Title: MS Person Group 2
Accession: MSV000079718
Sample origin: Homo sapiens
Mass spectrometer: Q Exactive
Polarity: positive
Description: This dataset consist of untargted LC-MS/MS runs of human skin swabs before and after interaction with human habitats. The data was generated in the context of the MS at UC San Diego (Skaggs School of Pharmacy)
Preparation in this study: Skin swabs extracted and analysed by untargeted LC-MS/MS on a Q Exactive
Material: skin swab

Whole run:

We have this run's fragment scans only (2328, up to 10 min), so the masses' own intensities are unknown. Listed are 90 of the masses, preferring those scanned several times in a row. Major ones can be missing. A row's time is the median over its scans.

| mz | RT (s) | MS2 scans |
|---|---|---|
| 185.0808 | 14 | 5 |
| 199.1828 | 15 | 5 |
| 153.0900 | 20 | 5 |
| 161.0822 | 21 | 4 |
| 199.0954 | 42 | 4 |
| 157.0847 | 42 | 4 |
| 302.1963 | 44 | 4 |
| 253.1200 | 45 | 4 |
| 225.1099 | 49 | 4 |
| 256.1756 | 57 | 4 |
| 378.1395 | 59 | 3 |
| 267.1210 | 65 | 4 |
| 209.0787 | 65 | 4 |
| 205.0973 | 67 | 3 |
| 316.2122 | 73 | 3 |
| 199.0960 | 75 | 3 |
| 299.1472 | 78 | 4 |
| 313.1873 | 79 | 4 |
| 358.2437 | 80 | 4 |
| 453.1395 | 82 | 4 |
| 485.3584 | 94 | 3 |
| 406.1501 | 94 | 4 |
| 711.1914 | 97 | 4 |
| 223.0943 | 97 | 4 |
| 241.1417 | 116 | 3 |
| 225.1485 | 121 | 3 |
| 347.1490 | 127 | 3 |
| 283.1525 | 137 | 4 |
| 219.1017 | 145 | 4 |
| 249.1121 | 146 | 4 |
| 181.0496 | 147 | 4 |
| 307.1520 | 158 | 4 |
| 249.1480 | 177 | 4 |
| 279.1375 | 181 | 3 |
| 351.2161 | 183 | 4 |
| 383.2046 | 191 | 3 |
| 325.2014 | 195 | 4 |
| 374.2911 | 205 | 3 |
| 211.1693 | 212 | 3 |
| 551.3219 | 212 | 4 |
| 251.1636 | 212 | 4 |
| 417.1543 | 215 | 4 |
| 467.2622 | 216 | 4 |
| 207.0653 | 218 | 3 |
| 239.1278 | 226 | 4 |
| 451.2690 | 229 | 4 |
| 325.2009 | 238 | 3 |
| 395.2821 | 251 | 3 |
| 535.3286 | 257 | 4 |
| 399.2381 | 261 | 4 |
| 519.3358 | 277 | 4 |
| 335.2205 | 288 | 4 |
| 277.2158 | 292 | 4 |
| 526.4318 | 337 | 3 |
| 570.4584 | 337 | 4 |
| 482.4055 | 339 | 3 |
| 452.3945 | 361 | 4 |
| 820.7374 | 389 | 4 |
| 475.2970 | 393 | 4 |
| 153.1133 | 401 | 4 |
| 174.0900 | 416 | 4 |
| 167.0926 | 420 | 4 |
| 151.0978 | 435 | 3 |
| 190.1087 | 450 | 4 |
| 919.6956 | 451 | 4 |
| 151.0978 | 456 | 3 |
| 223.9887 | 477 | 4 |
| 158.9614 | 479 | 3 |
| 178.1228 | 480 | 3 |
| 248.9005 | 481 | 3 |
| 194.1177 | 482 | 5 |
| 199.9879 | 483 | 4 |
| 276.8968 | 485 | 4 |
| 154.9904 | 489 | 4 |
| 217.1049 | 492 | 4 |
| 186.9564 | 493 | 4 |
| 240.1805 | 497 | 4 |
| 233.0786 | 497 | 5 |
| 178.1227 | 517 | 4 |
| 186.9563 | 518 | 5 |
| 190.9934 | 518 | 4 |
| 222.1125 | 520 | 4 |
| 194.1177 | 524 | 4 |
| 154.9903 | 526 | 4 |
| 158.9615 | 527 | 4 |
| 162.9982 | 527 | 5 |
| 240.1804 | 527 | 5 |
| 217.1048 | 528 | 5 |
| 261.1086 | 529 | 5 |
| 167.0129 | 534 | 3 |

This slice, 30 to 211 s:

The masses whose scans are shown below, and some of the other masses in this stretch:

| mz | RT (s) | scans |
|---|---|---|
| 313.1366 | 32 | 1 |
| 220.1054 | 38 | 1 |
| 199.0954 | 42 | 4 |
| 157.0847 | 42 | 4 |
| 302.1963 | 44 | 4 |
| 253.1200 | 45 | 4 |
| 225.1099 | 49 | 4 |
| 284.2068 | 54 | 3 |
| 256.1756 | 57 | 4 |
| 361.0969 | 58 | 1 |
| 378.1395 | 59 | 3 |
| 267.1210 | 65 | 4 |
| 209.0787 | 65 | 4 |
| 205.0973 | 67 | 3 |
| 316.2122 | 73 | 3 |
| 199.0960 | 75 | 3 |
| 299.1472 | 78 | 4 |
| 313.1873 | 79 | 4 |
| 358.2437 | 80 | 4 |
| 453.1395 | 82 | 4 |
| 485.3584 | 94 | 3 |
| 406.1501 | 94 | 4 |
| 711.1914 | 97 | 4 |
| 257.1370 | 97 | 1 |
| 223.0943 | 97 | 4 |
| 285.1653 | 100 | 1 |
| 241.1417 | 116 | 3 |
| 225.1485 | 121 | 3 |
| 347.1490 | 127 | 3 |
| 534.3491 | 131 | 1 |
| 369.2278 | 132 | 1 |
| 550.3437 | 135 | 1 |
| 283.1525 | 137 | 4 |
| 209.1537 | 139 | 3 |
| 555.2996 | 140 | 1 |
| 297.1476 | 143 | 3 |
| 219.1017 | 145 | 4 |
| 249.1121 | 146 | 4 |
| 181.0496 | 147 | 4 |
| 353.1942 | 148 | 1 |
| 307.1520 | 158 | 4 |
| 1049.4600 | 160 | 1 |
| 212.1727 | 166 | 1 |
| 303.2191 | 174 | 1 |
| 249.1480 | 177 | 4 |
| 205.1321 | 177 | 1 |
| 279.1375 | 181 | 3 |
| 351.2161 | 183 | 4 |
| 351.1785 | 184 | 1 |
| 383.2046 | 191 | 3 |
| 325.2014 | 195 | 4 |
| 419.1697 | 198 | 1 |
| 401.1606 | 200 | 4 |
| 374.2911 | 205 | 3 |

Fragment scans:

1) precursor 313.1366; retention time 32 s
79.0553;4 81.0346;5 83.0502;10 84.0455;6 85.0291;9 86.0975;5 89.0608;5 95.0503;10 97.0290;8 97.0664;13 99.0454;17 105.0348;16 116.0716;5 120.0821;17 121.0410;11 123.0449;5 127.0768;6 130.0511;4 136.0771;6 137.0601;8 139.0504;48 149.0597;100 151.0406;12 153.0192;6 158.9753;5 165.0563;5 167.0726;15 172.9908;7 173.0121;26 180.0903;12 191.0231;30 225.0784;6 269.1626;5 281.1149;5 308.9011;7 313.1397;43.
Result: By mass alone: 97.0290 C5H5O2+, 85.0291 C4H5O2+.

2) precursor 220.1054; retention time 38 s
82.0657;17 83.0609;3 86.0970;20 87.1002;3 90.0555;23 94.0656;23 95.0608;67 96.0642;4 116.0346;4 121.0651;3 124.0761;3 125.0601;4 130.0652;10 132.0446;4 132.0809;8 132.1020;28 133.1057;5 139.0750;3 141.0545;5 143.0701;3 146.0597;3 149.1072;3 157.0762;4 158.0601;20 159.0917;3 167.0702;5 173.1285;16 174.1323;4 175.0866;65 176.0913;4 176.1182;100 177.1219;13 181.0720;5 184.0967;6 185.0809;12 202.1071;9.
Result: By mass alone: 141.0545 C7H9O3+, 95.0608 C5H7N2+, 94.0656 C6H8N+, 90.0555 C3H8NO2+, 86.0970 C5H12N+, 82.0657 C5H8N+. Often a marker: 86.0970 (leucine or isoleucine immonium); isomers are possible.

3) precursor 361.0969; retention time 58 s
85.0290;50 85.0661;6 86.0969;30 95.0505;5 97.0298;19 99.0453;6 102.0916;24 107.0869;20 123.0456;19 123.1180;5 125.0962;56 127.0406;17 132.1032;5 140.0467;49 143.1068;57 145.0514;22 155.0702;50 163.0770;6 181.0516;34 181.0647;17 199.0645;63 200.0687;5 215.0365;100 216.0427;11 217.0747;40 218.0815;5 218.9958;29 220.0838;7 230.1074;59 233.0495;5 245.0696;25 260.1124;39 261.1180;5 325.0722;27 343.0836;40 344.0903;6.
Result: By mass alone: 155.0702 C8H11O3+, 143.1068 C8H15O2+, 102.0916 C5H12NO+, 86.0969 C5H12N+, 85.0290 C4H5O2+. Often a marker: 86.0969 (leucine or isoleucine immonium); isomers are possible.

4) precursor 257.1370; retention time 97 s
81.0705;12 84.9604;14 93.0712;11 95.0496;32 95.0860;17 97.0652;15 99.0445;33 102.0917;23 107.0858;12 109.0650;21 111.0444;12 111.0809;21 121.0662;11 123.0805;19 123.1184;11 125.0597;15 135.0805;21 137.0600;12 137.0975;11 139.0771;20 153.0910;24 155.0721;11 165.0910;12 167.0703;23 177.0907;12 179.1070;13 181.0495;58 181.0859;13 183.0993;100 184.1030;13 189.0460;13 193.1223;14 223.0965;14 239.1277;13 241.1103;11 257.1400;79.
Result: Losses from the precursor: H2O to 239.1277, CH2O2 + H2O to 193.1223. By mass alone: 125.0597 C7H9O2+, 111.0809 C7H11O+, 111.0444 C6H7O2+, 109.0650 C7H9O+, 107.0858 C8H11+, 102.0917 C5H12NO+, 99.0445 C5H7O2+, 97.0652 C6H9O+, 95.0860 C7H11+, 95.0496 C6H7O+, 81.0705 C6H9+.

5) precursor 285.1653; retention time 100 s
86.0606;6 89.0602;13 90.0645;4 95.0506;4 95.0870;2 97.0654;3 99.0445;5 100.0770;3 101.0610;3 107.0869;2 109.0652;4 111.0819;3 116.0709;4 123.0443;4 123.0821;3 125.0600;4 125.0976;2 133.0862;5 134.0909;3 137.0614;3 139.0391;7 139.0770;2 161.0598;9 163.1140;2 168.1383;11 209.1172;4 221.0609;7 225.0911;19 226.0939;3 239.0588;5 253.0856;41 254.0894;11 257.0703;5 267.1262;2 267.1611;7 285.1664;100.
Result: By mass alone: 133.0862 C6H13O3+, 125.0600 C7H9O2+, 123.0443 C7H7O2+, 116.0709 C5H10NO2+, 109.0652 C7H9O+, 99.0445 C5H7O2+, 97.0654 C6H9O+, 89.0602 C4H9O2+, 86.0606 C4H8NO+. Often a marker: 89.0602 (polyethylene glycol unit); isomers are possible.

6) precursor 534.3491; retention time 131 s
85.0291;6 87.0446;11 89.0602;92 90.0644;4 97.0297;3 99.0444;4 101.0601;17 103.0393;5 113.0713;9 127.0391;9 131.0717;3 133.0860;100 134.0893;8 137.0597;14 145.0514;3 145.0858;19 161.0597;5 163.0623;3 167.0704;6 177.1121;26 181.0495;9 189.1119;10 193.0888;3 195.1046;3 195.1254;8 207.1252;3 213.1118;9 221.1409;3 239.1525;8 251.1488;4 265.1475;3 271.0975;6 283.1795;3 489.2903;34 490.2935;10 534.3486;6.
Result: Ion C23H52NO12+, likely [M+NH4]+ of C23H48O12; structure open. (p = 0.79).
Fragment ions:
m/z 85.0291 C4H5O2+
m/z 87.0446 C4H7O2+
m/z 89.0602 C4H9O2+
m/z 99.0444 C5H7O2+
m/z 101.0601 C5H9O2+
m/z 103.0393 C4H7O3+
m/z 127.0391 C6H7O3+
m/z 133.0860 C6H13O3+
m/z 137.0597 C8H9O2+
m/z 145.0858 C7H13O3+
m/z 161.0597 C10H9O2+
m/z 167.0704 C9H11O3+
m/z 177.1121 C8H17O4+
m/z 181.0495 C9H9O4+
m/z 189.1119 C9H17O4+
m/z 213.1118 C11H17O4+
m/z 251.1488 C11H23O6+
m/z 489.2903 C21H45O12+ (C2H7N lost)
m/z 534.3486 C23H52NO12+ precursor
Possible structures for C23H48O12 [M+NH4]+ (probability):
COCCOCCOCCOCCOCCOCCOCCOCCOCCOCCOCCO, p=0.15
CC(O)COCCOCCOCCOCCOCCOCCOCCOCCOCCOCCO, p=0.04
OCCOCCOCCOCCOCCOCCCOCCOCCOCCOCCOCCO (in silico), p=0.03
not listed, p=0.78

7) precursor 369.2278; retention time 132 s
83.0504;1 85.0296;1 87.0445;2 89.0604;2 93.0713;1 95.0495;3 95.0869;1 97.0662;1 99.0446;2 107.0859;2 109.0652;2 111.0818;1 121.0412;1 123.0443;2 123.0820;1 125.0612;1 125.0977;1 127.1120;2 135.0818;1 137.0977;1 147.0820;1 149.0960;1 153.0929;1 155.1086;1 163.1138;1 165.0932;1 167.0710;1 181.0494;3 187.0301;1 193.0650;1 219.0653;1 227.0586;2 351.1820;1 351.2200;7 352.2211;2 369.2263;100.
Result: By mass alone: 167.0710 C9H11O3+, 149.0960 C10H13O+, 127.1120 C8H15O+, 123.0443 C7H7O2+, 109.0652 C7H9O+, 107.0859 C8H11+, 99.0446 C5H7O2+, 95.0495 C6H7O+, 89.0604 C4H9O2+, 87.0445 C4H7O2+. Often a marker: 89.0604 (polyethylene glycol unit); isomers are possible.

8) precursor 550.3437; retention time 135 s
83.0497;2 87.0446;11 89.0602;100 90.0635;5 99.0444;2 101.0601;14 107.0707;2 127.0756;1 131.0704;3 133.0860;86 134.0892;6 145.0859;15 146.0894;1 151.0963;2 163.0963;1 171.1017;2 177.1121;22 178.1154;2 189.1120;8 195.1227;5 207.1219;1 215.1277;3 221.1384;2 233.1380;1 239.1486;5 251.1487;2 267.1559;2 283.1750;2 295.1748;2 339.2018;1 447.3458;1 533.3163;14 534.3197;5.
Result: [M+NH4]+ of C23H48O13; a weak lead is OCCOCCOCCOCC(COCCOCCO)(COCCOCCO)COCCOCCO or something close to it. (p = 0.51).
Fragment ions:
m/z 87.0446 C4H7O2+
m/z 89.0602 C4H9O2+
m/z 101.0601 C5H9O2+
m/z 133.0860 C6H13O3+
m/z 145.0859 C7H13O3+
m/z 177.1121 C8H17O4+
m/z 189.1120 C9H17O4+
m/z 195.1227 C8H19O5+
m/z 239.1486 C10H23O6+
m/z 533.3163 C23H49O13+ (NH3 lost)

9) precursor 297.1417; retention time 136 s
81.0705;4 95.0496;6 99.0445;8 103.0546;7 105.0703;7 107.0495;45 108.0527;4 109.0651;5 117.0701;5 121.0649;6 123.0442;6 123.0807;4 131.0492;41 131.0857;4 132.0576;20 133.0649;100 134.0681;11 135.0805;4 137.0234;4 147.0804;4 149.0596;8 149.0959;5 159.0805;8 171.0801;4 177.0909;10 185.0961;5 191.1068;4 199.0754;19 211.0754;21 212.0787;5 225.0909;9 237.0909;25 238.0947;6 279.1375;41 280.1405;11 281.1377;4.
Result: By mass alone: 109.0651 C7H9O+, 105.0703 C8H9+, 103.0546 C8H7+, 99.0445 C5H7O2+, 95.0496 C6H7O+.

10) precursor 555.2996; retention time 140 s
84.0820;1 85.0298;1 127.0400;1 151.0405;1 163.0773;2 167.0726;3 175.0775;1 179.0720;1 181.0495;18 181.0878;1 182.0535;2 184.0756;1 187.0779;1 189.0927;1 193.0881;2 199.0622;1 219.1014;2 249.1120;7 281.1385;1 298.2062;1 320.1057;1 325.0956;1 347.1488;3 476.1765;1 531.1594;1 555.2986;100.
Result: Appears at about the same time as scan 8, and together they fit one molecule, C23H48O13, as [M+NH4]+ there and [M+Na]+ here. The ion is then C23H48NaO13+.
Fragment ions:
m/z 181.0495 C9H9O4+
m/z 219.1014 C13H15O3+
m/z 249.1120 C14H17O4+
m/z 555.2986 C23H48NaO13+ precursor

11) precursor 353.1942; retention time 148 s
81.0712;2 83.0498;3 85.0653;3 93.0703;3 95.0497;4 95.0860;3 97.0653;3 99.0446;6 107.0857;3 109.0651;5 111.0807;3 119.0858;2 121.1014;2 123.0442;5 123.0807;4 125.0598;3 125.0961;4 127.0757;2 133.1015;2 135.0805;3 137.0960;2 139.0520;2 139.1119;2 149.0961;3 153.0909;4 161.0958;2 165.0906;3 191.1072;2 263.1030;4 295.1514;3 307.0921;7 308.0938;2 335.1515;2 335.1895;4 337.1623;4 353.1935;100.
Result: By mass alone: 149.0961 C10H13O+, 139.1119 C9H15O+, 137.0960 C9H13O+, 133.1015 C10H13+, 127.0757 C7H11O2+, 125.0598 C7H9O2+, 123.0442 C7H7O2+, 121.1014 C9H13+, 119.0858 C9H11+, 111.0807 C7H11O+, 109.0651 C7H9O+, 107.0857 C8H11+, 99.0446 C5H7O2+, 97.0653 C6H9O+, 95.0860 C7H11+, 95.0497 C6H7O+, 93.0703 C7H9+, 85.0653 C5H9O+, 83.0498 C5H7O+.

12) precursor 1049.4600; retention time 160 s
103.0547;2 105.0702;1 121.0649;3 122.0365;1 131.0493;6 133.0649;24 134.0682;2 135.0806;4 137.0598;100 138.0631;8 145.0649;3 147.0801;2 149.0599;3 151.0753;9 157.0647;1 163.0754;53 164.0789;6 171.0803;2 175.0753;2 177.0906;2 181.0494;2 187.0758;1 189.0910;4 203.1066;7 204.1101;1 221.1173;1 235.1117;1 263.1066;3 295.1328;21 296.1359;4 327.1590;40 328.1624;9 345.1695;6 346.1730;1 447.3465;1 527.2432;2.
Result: Best ion formula, uncertain: C52H73O22+. (p = 0.89).
Fragment ions:
m/z 131.0493 C9H7O+
m/z 133.0649 C9H9O+
m/z 137.0598 C8H9O2+
m/z 151.0753 C9H11O2+
m/z 163.0754 C10H11O2+
m/z 189.0910 C12H13O2+
m/z 203.1066 C13H15O2+
m/z 295.1328 C19H19O3+
m/z 327.1590 C20H23O4+
m/z 345.1695 C20H25O5+

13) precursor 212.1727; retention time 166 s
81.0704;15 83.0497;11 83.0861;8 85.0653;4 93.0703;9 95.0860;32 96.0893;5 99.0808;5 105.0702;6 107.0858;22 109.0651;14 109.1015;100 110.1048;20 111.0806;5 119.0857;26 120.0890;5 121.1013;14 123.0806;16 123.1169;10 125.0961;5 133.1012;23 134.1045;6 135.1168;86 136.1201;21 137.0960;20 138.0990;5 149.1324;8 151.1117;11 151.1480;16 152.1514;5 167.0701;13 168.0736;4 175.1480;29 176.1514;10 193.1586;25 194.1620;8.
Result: Ion C13H23O2+, likely [M+H]+ of C13H22O2; structure open. What was isolated is the M+1 isotope of that ion. (p = 0.78)

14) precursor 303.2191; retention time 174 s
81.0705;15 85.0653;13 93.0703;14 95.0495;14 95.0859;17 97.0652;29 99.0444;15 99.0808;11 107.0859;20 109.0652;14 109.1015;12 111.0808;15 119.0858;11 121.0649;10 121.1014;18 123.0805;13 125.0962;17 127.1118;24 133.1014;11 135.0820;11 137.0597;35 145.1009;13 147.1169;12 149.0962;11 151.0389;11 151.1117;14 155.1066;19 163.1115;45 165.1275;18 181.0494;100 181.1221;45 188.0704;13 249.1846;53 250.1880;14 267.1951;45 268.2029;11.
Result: By mass alone: 127.1118 C8H15O+, 111.0808 C7H11O+, 109.1015 C8H13+, 99.0808 C6H11O+, 99.0444 C5H7O2+, 97.0652 C6H9O+, 95.0859 C7H11+, 95.0495 C6H7O+, 93.0703 C7H9+, 85.0653 C5H9O+, 81.0705 C6H9+.

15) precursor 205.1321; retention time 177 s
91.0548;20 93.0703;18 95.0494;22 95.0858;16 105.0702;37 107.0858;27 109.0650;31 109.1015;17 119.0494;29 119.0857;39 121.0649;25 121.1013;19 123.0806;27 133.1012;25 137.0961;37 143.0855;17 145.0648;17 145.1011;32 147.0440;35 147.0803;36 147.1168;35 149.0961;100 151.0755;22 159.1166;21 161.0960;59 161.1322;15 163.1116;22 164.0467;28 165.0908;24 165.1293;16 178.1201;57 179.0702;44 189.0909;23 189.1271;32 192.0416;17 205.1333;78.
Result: By mass alone: 161.1322 C12H17+, 159.1166 C12H15+, 149.0961 C10H13O+, 147.1168 C11H15+, 145.1011 C11H13+, 143.0855 C11H11+, 137.0961 C9H13O+, 133.1012 C10H13+, 121.1013 C9H13+, 121.0649 C8H9O+, 119.0857 C9H11+, 109.1015 C8H13+, 109.0650 C7H9O+, 107.0858 C8H11+, 105.0702 C8H9+, 95.0858 C7H11+, 95.0494 C6H7O+, 93.0703 C7H9+.

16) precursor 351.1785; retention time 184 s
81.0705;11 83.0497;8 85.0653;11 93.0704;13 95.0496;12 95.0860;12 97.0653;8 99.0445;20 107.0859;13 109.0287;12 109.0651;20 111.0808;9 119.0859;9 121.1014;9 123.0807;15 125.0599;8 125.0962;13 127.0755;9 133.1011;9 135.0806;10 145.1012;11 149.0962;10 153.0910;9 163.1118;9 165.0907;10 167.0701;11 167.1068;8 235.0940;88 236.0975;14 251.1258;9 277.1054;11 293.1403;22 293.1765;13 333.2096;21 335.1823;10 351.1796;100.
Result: By mass alone: 163.1118 C11H15O+, 149.0962 C10H13O+, 145.1012 C11H13+, 133.1011 C10H13+, 127.0755 C7H11O2+, 125.0599 C7H9O2+, 121.1014 C9H13+, 119.0859 C9H11+, 111.0808 C7H11O+, 109.0651 C7H9O+, 109.0287 C6H5O2+, 107.0859 C8H11+, 99.0445 C5H7O2+, 97.0653 C6H9O+, 95.0860 C7H11+, 95.0496 C6H7O+, 93.0704 C7H9+, 85.0653 C5H9O+, 83.0497 C5H7O+, 81.0705 C6H9+.

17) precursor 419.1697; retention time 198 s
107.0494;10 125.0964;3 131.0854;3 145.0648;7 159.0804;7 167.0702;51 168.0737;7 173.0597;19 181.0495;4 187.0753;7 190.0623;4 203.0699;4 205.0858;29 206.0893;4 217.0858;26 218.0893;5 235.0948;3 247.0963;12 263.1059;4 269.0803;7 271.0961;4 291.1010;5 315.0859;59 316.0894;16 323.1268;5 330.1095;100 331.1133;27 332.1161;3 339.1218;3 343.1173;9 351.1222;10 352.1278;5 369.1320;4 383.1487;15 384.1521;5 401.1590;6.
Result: [M+H]+ of C22H26O8; probably syringaresinol, COc1cc(C2OCC3C(c4cc(OC)c(O)c(OC)c4)OCC23)cc(OC)c1O or a near isomer. (p = 0.80).
Fragment ions:
m/z 107.0494 C7H7O+
m/z 145.0648 C10H9O+
m/z 159.0804 C11H11O+
m/z 167.0702 C9H11O3+
m/z 173.0597 C11H9O2+
m/z 187.0753 C12H11O2+
m/z 205.0858 C12H13O3+
m/z 217.0858 C13H13O3+
m/z 247.0963 C14H15O4+
m/z 269.0803 C16H13O4+
m/z 291.1010 C19H15O3+
m/z 315.0859 C17H15O6+
m/z 323.1268 C20H19O4+
m/z 330.1095 C18H18O6+•
m/z 343.1173 C19H19O6+ (C3H8O2 lost)
m/z 351.1222 C21H19O5+
m/z 369.1320 C21H21O6+
m/z 383.1487 C22H23O6+ (2 H2O lost)
m/z 401.1590 C22H25O7+ (H2O lost)
Possible structures for C22H26O8 [M+H]+ (probability):
syringaresinol, COc1cc(C2OCC3C(c4cc(OC)c(O)c(OC)c4)OCC23)cc(OC)c1O, p=0.33
not listed, p=0.67

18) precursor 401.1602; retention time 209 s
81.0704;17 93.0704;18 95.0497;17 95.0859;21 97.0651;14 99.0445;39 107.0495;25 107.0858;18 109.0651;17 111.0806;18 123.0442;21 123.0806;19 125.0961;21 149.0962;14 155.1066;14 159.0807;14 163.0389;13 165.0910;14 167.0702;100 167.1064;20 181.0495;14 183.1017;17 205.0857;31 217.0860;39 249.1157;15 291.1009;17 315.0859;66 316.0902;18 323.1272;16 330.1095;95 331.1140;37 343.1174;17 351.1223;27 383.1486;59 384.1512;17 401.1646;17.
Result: Elutes with scan 17, and together they fit one molecule, C22H26O8, as [M+H]+ there and [M+H-H2O]+ here. That would make the ion C22H25O7+.
Fragment ions:
m/z 81.0704 C6H9+
m/z 93.0704 C7H9+
m/z 95.0497 C6H7O+
m/z 95.0859 C7H11+
m/z 97.0651 C6H9O+
m/z 99.0445 C5H7O2+
m/z 107.0495 C7H7O+
m/z 107.0858 C8H11+
m/z 109.0651 C7H9O+
m/z 111.0806 C7H11O+
m/z 123.0442 C7H7O2+
m/z 149.0962 C10H13O+
m/z 155.1066 C9H15O2+
m/z 159.0807 C11H11O+
m/z 163.0389 C9H7O3+
m/z 165.0910 C10H13O2+
m/z 167.0702 C9H11O3+
m/z 167.1064 C10H15O2+
m/z 181.0495 C9H9O4+
m/z 183.1017 C10H15O3+
m/z 205.0857 C12H13O3+
m/z 217.0860 C13H13O3+
m/z 291.1009 C19H15O3+
m/z 315.0859 C17H15O6+ (C5H10O lost)
m/z 323.1272 C20H19O4+ (C2H6O3 lost)
m/z 330.1095 C18H18O6+•
m/z 343.1174 C19H19O6+ (C3H6O lost)
m/z 351.1223 C21H19O5+
m/z 383.1486 C22H23O6+ (H2O lost)
m/z 401.1646 C22H25O7+ precursor

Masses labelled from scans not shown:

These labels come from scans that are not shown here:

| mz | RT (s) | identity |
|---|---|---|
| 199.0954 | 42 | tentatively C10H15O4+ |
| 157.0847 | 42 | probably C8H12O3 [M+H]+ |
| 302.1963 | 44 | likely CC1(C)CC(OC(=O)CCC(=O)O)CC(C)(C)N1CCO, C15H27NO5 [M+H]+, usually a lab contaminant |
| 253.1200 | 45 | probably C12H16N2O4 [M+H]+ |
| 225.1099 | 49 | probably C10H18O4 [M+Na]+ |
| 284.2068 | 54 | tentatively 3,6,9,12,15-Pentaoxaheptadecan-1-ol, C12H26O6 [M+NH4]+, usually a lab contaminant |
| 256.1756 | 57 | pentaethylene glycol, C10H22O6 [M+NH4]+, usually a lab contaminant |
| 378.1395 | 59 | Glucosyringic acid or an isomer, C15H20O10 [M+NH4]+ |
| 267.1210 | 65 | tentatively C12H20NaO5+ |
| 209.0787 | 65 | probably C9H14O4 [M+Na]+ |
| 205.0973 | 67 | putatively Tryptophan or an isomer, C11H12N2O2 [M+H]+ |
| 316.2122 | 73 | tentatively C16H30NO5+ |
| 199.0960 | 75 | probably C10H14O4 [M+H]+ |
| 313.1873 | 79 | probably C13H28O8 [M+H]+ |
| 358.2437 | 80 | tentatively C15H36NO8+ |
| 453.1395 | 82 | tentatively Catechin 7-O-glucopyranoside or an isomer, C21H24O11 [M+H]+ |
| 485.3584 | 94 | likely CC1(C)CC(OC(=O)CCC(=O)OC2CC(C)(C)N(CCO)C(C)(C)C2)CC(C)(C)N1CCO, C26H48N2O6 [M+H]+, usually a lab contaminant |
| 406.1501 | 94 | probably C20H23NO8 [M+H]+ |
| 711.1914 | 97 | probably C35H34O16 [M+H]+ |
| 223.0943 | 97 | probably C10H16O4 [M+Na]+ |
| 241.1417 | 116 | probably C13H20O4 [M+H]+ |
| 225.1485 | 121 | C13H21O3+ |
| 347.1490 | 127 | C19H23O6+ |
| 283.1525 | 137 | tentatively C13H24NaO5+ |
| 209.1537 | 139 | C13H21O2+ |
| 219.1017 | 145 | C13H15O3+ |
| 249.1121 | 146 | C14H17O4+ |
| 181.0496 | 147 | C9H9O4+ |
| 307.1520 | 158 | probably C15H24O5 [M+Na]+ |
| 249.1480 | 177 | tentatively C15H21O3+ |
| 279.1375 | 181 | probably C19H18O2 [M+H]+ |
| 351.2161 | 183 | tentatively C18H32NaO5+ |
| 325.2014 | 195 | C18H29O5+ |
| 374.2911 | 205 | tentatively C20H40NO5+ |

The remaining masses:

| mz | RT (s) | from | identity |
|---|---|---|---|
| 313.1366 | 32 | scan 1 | unlabelled |
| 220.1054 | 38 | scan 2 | unlabelled |
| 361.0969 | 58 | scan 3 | unlabelled |
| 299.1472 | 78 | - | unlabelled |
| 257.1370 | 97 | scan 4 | unlabelled |
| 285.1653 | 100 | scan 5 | unlabelled |
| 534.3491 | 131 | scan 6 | probably C23H48O12 [M+NH4]+, in a PEG-type series, so probably a contaminant |
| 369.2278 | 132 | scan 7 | unlabelled |
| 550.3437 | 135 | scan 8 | tentatively OCCOCCOCCOCC(COCCOCCO)(COCCOCCO)COCCOCCO or an isomer, C23H48O13 [M+NH4]+, usually a lab contaminant |
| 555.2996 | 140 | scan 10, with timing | probably [M+Na]+ of the molecule that gives 550.3437 (tentatively OCCOCCOCCOCC(COCCOCCO)(COCCOCCO)COCCOCCO or an isomer), usually a lab contaminant |
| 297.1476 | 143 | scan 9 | unlabelled |
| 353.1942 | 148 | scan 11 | unlabelled |
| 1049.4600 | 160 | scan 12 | tentatively C52H73O22+ |
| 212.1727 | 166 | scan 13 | perhaps an isotope peak of C13H23O2+ |
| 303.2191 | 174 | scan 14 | unlabelled |
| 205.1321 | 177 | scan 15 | unlabelled |
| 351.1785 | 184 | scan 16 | unlabelled |
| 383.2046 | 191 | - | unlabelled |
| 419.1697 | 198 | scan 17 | likely syringaresinol or an isomer, C22H26O8 [M+H]+ |
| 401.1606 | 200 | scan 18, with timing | probably [M+H-H2O]+ of the molecule that gives 419.1697 (likely syringaresinol or an isomer) |

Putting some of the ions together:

- At 135 s, 2 masses probably come from one molecule, tentatively OCCOCCOCCOCC(COCCOCCO)(COCCOCCO)COCCOCCO or an isomer (C23H48O13), usually a lab contaminant: 550.3437 [M+NH4]+ and 555.2996 [M+Na]+.
- At 198 s, 2 masses probably come from one molecule, likely syringaresinol or an isomer (C22H26O8): 419.1697 [M+H]+ and 401.1606 [M+H-H2O]+.